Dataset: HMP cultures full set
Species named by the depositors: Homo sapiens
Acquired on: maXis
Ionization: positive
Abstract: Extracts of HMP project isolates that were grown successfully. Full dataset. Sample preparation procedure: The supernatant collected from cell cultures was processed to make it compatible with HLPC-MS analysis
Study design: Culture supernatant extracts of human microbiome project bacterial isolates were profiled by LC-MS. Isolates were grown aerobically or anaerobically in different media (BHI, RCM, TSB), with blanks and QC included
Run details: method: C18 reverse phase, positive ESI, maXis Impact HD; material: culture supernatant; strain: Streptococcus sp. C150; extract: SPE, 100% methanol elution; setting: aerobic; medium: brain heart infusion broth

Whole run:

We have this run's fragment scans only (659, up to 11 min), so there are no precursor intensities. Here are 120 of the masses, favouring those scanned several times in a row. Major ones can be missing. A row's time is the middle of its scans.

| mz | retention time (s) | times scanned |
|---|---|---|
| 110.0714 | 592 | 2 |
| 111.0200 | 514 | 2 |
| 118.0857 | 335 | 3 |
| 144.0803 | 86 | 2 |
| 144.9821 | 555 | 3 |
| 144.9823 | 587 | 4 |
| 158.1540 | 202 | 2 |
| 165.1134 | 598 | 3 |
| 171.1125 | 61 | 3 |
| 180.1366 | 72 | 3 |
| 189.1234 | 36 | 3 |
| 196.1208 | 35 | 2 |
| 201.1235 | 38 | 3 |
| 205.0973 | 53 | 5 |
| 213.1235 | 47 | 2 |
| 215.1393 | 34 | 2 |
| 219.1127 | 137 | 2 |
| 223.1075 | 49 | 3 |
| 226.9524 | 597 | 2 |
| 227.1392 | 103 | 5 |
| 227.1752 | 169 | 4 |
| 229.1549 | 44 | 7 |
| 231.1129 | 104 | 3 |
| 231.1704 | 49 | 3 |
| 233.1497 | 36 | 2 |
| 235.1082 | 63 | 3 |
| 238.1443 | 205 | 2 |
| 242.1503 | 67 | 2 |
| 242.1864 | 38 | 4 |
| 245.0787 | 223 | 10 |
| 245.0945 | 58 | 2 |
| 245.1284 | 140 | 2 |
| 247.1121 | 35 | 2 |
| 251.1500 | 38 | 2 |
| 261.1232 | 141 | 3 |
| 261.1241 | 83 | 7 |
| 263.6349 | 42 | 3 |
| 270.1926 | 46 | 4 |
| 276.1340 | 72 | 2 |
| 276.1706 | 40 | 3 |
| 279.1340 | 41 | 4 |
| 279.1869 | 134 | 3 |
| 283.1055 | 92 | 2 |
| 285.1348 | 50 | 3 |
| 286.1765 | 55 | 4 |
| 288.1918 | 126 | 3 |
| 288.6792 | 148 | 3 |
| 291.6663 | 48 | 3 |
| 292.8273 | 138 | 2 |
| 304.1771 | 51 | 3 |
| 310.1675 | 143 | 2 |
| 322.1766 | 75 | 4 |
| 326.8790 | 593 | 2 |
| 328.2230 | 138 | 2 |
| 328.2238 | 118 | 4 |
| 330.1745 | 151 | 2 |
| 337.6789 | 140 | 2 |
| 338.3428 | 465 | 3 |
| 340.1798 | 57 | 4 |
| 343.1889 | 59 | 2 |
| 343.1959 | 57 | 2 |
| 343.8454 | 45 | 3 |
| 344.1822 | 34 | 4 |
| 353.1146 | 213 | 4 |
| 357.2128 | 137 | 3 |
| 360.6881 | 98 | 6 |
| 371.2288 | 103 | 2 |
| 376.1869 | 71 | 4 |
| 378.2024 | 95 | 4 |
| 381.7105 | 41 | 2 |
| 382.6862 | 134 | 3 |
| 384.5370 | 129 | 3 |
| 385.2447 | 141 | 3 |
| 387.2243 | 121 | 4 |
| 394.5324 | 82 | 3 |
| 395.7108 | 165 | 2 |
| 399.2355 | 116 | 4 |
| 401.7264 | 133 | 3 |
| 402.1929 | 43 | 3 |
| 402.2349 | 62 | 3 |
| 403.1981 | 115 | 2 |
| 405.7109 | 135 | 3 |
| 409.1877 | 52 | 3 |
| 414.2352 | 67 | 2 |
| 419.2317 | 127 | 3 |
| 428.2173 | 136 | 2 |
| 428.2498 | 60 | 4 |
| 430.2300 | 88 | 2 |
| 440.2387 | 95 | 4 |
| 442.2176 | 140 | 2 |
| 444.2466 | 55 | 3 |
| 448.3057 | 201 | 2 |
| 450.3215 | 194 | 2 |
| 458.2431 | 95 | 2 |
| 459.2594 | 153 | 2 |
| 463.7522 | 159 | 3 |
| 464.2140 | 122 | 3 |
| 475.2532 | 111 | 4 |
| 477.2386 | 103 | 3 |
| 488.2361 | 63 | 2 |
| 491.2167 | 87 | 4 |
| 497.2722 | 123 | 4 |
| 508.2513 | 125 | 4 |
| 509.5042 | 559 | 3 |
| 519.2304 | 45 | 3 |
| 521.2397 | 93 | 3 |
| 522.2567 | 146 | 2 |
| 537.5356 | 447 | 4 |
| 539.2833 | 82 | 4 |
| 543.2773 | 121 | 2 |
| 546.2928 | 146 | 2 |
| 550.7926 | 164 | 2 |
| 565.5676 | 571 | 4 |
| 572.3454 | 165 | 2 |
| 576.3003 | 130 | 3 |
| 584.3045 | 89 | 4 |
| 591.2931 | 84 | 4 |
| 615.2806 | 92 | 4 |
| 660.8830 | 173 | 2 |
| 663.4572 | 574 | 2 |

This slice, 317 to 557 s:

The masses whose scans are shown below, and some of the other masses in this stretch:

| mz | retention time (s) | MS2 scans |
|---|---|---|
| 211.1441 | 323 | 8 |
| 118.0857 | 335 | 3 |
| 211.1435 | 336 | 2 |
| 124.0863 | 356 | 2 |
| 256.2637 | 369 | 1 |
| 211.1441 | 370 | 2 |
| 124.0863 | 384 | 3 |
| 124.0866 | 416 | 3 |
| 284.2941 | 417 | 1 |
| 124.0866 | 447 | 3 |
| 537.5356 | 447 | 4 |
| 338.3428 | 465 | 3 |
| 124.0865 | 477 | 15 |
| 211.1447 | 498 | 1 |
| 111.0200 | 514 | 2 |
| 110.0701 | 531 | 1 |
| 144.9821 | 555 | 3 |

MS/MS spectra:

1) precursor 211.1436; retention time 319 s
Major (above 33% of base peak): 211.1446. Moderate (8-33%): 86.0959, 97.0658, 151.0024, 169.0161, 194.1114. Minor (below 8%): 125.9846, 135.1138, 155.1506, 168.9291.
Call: Likely formula C11H18N2O2 ([M+H]+, ion C11H19N2O2+).

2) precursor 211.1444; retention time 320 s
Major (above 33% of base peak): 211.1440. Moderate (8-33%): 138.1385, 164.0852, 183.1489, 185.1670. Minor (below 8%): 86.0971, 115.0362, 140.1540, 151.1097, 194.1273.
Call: Likely formula C11H18N2O2 ([M+H]+, ion C11H19N2O2+).

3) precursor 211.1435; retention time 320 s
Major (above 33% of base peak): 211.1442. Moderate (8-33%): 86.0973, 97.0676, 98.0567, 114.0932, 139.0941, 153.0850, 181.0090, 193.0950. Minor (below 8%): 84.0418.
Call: Ion formula probably C11H19N2O2+.

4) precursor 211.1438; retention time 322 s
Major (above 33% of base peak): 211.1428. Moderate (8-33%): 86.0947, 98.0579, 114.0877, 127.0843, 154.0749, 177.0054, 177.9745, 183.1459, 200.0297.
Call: The ion is C11H19N2O2+.

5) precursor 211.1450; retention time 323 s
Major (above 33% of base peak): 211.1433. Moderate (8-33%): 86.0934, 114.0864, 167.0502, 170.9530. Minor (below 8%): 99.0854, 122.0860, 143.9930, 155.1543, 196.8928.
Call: Ion formula probably C11H19N2O2+.

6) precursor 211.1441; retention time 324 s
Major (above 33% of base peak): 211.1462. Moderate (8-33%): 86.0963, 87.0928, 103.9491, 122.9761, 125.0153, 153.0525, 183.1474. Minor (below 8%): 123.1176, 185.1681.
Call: By mass alone: 123.1176 C9H15+, 86.0963 C5H12N+. Commonly read as 86.0963 (leucine or isoleucine immonium), though other structures fit. Formula: undetermined. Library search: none.

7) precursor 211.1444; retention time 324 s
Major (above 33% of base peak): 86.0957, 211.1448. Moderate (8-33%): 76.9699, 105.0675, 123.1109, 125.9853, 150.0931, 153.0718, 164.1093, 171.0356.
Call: Likely formula C11H18N2O2 ([M+H]+, ion C11H19N2O2+).

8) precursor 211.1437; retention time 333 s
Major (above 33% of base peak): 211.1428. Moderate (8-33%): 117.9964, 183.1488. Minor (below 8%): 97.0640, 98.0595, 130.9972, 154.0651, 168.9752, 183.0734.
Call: Likely formula C11H18N2O2 ([M+H]+, ion C11H19N2O2+). Confidence 0.95.
Peaks: m/z 97.0640 C6H9O+ loss of C5H10N2O; m/z 98.0595 C5H8NO+ loss of C6H11NO; m/z 183.1488 C10H19N2O+ loss of CO; m/z 211.1428 C11H19N2O2+ (precursor)
Structure candidates for C11H18N2O2 [M+H]+, most likely first: 0.34 Cyclo(proline-leucine), CC(C)CC1NC(=O)C2CCCN2C1=O; 0.66 other

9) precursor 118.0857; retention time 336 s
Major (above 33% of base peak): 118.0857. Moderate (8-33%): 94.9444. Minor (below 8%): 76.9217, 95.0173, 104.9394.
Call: Ion formula probably C5H12NO2+.

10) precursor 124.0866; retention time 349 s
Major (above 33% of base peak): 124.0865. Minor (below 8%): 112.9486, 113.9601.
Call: Ion formula probably C6H10N3+. This scan alone may not settle the call.

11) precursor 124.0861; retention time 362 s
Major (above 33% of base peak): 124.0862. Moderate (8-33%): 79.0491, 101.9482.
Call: The ion is C6H10N3+. This scan alone may not settle the call.

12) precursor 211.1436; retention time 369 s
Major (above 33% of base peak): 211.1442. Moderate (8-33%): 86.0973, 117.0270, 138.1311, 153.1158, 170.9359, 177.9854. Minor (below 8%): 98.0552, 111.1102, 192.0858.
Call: Likely formula C11H18N2O2 ([M+H]+, ion C11H19N2O2+).

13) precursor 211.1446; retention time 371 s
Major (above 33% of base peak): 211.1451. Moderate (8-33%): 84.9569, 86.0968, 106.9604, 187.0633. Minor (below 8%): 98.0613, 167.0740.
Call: Ion formula probably C11H19N2O2+.

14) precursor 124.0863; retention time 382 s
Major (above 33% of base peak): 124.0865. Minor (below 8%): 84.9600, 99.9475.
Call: Ion formula probably C6H10N3+. This scan alone may not settle the call.

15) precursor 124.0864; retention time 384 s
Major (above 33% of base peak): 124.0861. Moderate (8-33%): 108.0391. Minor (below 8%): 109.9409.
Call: The ion is C6H10N3+. This scan alone may not settle the call.

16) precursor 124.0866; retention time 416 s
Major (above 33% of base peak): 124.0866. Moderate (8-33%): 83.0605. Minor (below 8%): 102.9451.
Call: The ion is C6H10N3+. This scan alone may not settle the call. Confidence 0.97.
Peaks: m/z 83.0605 C4H7N2+ loss of C2H3N; m/z 124.0866 C6H10N3+ (precursor)

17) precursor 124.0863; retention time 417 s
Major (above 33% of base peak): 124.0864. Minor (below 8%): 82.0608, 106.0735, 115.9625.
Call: Ion formula probably C6H10N3+.

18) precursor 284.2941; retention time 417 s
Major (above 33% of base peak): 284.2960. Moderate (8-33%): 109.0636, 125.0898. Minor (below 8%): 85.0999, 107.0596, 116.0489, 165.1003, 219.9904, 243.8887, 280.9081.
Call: Likely formula C18H37NO ([M+H]+, ion C18H38NO+).

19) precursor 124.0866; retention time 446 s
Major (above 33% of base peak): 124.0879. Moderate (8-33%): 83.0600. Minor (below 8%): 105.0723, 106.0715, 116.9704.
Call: The ion is C6H10N3+. Confidence 0.97.
Peaks: m/z 83.0600 C4H7N2+ loss of C2H3N; m/z 124.0879 C6H10N3+ (precursor)

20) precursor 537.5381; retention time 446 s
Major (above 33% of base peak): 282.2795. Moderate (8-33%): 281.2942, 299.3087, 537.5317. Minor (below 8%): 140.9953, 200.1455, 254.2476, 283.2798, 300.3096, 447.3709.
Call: [M+H]+ of C34H68N2O2; a weak lead is N-[2-(hexadecanoylamino)ethyl]hexadecanamide, CCCCCCCCCCCCCCCC(=O)NCCNC(=O)CCCCCCCCCCCCCCC or something close to it. This scan alone may not settle the call. Confidence 0.62.
Peaks: m/z 254.2476 C16H32NO+; m/z 281.2942 C18H37N2+; m/z 282.2795 C18H36NO+; m/z 537.5317 C34H69N2O2+ (precursor)

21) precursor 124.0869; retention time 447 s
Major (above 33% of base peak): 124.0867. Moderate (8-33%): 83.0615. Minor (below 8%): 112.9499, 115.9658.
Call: The ion is C6H10N3+. This scan alone may not settle the call.

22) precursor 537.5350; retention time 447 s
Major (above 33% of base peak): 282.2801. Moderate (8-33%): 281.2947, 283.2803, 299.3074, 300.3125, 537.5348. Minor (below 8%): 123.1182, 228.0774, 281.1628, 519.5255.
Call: [M+H]+ of C34H68N2O2; a weak lead is N-[2-(hexadecanoylamino)ethyl]hexadecanamide, CCCCCCCCCCCCCCCC(=O)NCCNC(=O)CCCCCCCCCCCCCCC or something close to it. This scan alone may not settle the call. Confidence 0.63.
Peaks: m/z 281.2947 C18H37N2+; m/z 282.2801 C18H36NO+; m/z 537.5348 C34H69N2O2+ (precursor)

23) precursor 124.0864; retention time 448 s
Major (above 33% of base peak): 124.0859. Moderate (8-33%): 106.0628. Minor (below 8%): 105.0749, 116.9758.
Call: Ion formula probably C6H10N3+.

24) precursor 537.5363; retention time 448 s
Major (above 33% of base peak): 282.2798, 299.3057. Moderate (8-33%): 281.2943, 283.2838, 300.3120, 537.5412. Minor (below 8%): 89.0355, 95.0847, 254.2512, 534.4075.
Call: [M+H]+ of C34H68N2O2; a weak lead is N-[2-(hexadecanoylamino)ethyl]hexadecanamide, CCCCCCCCCCCCCCCC(=O)NCCNC(=O)CCCCCCCCCCCCCCC or something close to it. Confidence 0.67.
Peaks: m/z 281.2943 C18H37N2+; m/z 282.2798 C18H36NO+; m/z 299.3057 C18H39N2O+

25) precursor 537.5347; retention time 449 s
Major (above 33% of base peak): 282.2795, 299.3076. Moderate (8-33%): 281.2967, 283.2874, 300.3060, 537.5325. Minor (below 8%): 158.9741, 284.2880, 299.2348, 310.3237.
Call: [M+H]+ of C34H68N2O2; a weak lead is N-[2-(hexadecanoylamino)ethyl]hexadecanamide, CCCCCCCCCCCCCCCC(=O)NCCNC(=O)CCCCCCCCCCCCCCC or something close to it. This scan alone may not settle the call. Confidence 0.63.
Peaks: m/z 282.2795 C18H36NO+; m/z 537.5325 C34H69N2O2+ (precursor)

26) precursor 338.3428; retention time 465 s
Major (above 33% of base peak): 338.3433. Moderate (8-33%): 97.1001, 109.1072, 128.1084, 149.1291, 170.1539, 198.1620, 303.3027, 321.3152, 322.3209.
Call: Ion formula probably C22H44NO+.

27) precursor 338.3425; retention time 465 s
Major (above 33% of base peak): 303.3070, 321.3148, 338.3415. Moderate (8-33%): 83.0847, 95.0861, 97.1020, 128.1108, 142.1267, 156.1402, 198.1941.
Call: Likely formula C22H43NO ([M+H]+, ion C22H44NO+).

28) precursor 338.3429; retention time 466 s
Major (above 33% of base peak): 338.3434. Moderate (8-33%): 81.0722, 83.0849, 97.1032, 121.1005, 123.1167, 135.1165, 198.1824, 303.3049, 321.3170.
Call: The ion is C22H44NO+.

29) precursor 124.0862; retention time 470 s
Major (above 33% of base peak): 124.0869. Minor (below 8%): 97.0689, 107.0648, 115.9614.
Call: Ion formula probably C6H10N3+.

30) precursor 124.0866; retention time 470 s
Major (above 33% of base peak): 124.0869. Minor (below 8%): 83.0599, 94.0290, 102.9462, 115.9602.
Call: Ion formula probably C6H10N3+.

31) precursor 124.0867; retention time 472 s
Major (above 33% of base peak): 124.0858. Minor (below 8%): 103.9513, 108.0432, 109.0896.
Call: Likely formula C6H9N3 ([M+H]+, ion C6H10N3+).

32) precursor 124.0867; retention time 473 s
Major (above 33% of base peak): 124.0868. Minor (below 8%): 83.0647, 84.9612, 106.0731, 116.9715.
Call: Likely formula C6H9N3 ([M+H]+, ion C6H10N3+).

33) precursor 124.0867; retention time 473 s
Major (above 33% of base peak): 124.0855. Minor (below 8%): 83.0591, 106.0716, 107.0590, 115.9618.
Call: The ion is C6H10N3+. Confidence 1.00.
Peaks: m/z 83.0591 C4H7N2+ loss of C2H3N; m/z 107.0590 C6H7N2+ loss of NH3; m/z 124.0855 C6H10N3+ (precursor)

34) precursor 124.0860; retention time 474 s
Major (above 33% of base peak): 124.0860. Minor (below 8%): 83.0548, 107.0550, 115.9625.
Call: The ion is C6H10N3+. This scan alone may not settle the call.

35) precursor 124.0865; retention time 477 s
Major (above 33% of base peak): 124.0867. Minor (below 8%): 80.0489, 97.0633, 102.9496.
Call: Likely formula C6H9N3 ([M+H]+, ion C6H10N3+). Confidence 0.91.
Peaks: m/z 80.0489 C5H6N+ loss of CH4N2; m/z 124.0867 C6H10N3+ (precursor)
Structure candidates, most likely first: 0.10 2-ethyl-5-methyltriazin-2-ium, CC[n+]1ncc(C)cn1 as [M]+; 0.06 benzene-1,2,4-triamine, Nc1ccc(N)c(N)c1 as [M+H]+; 0.84 other

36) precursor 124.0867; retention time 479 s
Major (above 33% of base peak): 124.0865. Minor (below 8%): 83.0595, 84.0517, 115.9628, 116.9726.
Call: The ion is C6H10N3+. This scan alone may not settle the call.

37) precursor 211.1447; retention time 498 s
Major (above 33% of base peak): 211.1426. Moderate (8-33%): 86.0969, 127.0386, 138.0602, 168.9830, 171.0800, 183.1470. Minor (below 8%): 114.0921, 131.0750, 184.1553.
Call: Likely formula C11H18N2O2 ([M+H]+, ion C11H19N2O2+).

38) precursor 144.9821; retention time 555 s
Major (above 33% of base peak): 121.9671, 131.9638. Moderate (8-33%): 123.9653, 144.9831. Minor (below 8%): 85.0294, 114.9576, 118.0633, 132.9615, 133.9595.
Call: Likely inorganic or metal-containing ion. Confidence 0.80.

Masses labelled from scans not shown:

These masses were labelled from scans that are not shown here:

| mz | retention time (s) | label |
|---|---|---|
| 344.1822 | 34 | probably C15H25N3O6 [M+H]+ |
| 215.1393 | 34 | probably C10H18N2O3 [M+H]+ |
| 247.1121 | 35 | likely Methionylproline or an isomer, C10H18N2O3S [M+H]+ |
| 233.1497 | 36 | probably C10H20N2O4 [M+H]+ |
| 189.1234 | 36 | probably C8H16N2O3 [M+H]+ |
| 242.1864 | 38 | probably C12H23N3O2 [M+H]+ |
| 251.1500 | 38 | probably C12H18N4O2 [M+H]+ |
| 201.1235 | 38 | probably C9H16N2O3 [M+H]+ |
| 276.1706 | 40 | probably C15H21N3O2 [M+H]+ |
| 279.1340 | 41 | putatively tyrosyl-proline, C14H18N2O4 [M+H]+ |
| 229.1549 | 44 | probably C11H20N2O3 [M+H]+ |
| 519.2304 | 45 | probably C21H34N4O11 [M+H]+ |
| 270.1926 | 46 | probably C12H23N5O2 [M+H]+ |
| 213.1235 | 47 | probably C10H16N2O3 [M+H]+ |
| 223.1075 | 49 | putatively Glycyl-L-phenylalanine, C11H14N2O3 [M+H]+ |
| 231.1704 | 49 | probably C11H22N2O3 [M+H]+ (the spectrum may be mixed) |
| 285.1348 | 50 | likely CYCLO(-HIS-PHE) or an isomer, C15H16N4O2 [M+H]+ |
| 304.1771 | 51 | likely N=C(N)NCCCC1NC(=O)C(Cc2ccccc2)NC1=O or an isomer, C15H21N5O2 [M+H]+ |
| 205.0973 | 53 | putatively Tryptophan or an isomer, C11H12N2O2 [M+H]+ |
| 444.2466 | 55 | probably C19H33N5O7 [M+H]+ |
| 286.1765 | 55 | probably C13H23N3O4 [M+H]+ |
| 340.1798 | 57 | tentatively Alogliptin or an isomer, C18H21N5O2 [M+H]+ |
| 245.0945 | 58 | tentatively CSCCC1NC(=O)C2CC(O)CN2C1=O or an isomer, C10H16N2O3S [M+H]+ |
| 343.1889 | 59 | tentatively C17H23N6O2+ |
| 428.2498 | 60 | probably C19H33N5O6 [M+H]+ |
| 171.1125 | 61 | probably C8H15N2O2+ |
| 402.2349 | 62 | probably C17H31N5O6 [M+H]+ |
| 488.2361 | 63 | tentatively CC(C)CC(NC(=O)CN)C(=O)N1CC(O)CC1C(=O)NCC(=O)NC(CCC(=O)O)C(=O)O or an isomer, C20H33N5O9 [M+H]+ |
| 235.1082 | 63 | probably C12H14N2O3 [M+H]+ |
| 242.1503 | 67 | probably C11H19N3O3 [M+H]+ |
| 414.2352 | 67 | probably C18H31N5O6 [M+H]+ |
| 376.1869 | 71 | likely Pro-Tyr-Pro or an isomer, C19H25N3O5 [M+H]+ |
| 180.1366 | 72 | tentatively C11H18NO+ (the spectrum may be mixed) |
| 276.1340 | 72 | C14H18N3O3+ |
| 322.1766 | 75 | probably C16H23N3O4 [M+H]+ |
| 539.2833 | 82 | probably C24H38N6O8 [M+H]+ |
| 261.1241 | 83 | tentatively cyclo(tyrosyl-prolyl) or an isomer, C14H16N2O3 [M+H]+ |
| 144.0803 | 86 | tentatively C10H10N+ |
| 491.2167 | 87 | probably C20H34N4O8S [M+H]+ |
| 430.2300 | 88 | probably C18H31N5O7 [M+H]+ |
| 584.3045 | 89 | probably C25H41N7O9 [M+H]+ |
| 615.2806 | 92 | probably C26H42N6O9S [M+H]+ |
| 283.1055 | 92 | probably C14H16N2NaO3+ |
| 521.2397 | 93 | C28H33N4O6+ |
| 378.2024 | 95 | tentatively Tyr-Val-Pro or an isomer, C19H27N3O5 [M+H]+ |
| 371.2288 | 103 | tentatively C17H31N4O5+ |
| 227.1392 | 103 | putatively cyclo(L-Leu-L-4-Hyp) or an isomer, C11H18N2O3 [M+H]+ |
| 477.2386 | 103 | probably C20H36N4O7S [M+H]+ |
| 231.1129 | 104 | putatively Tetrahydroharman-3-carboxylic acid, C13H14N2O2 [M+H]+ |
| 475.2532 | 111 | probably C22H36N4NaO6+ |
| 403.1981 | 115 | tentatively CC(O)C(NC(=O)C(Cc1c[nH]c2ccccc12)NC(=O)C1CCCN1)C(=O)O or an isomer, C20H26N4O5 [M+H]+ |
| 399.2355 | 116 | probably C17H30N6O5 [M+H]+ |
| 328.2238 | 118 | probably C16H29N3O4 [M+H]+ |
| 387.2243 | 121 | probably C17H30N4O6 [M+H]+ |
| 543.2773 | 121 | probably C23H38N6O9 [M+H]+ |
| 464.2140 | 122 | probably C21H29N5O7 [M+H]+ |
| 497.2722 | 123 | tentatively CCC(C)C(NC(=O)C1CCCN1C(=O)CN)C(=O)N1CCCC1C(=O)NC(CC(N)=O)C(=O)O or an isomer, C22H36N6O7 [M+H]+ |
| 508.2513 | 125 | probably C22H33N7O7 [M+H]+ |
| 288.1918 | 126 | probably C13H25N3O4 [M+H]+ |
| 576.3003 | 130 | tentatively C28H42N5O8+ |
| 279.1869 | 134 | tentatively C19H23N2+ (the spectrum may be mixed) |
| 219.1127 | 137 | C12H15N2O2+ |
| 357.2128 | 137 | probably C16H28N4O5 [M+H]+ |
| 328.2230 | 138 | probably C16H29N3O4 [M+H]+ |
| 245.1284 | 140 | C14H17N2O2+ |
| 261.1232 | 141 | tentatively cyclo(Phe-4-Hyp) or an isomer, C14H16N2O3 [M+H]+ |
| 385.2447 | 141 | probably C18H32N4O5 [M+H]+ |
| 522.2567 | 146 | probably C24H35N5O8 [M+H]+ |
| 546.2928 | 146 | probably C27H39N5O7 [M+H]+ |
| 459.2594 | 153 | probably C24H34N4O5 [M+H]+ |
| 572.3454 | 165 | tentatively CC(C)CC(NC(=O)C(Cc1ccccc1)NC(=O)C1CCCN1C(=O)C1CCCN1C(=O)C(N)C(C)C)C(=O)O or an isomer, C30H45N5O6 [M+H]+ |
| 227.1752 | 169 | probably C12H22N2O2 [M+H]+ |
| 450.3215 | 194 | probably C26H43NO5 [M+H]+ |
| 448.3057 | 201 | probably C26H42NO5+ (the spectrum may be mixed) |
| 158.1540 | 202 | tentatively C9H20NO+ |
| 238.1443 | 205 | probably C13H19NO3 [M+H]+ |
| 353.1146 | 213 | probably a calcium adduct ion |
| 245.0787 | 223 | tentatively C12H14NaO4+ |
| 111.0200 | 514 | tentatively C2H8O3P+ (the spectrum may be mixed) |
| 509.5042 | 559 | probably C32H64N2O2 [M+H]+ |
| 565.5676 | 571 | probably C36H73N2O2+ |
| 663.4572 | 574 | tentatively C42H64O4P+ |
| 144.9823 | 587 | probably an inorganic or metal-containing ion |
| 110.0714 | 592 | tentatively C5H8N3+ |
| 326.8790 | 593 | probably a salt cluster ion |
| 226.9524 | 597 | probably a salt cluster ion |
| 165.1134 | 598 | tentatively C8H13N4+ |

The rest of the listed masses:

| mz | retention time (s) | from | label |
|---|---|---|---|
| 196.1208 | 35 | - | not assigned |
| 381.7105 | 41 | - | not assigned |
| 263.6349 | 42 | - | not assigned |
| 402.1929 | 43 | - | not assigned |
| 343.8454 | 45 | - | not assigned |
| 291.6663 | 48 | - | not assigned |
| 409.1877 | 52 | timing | probably [2M+H]+ of the molecule that gives 205.0973 (putatively Tryptophan or an isomer) |
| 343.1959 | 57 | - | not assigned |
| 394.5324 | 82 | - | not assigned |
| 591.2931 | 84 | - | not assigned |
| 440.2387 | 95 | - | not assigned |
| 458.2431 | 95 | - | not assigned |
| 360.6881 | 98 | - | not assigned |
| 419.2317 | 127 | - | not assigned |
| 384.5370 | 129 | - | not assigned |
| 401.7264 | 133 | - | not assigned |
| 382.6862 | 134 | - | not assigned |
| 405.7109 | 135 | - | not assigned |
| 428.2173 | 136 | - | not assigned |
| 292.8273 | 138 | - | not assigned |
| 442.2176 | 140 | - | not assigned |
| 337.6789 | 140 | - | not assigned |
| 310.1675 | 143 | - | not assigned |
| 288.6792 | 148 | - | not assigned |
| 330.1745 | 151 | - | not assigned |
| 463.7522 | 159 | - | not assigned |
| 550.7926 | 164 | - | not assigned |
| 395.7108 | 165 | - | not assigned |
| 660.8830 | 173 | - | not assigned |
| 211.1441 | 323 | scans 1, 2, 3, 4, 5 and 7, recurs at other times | probably C11H18N2O2 [M+H]+ (perhaps background, or a peak's tail) |
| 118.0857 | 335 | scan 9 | tentatively C5H12NO2+ |
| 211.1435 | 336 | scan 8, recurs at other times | probably C11H18N2O2 [M+H]+ (perhaps background, or a peak's tail) |
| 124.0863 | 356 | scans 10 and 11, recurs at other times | tentatively C6H10N3+ (perhaps background, or a peak's tail) |
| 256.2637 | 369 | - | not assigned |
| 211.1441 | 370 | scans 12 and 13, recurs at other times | probably C11H18N2O2 [M+H]+ (perhaps background, or a peak's tail) |
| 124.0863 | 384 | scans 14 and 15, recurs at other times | tentatively C6H10N3+ (perhaps background, or a peak's tail) |
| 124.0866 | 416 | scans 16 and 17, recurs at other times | probably C6H10N3+ (perhaps background, or a peak's tail) |
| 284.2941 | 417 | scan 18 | probably C18H37NO [M+H]+ |
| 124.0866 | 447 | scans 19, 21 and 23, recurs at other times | C6H10N3+ (perhaps background, or a peak's tail) |
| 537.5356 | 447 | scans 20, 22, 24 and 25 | tentatively N-[2-(hexadecanoylamino)ethyl]hexadecanamide or an isomer, C34H68N2O2 [M+H]+, usually a lab contaminant |
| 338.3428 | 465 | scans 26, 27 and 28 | probably C22H43NO [M+H]+ |
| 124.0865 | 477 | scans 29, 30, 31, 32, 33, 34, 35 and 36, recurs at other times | probably C6H9N3 [M+H]+ (perhaps background, or a peak's tail) |
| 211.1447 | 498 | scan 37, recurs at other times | probably C11H18N2O2 [M+H]+ (perhaps background, or a peak's tail) |
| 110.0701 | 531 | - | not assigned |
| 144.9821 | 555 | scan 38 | probably an inorganic or metal-containing ion |

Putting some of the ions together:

- At 53 s, 2 masses probably come from one molecule, putatively Tryptophan or an isomer (C11H12N2O2): 205.0973 [M+H]+ and 409.1877 [2M+H]+.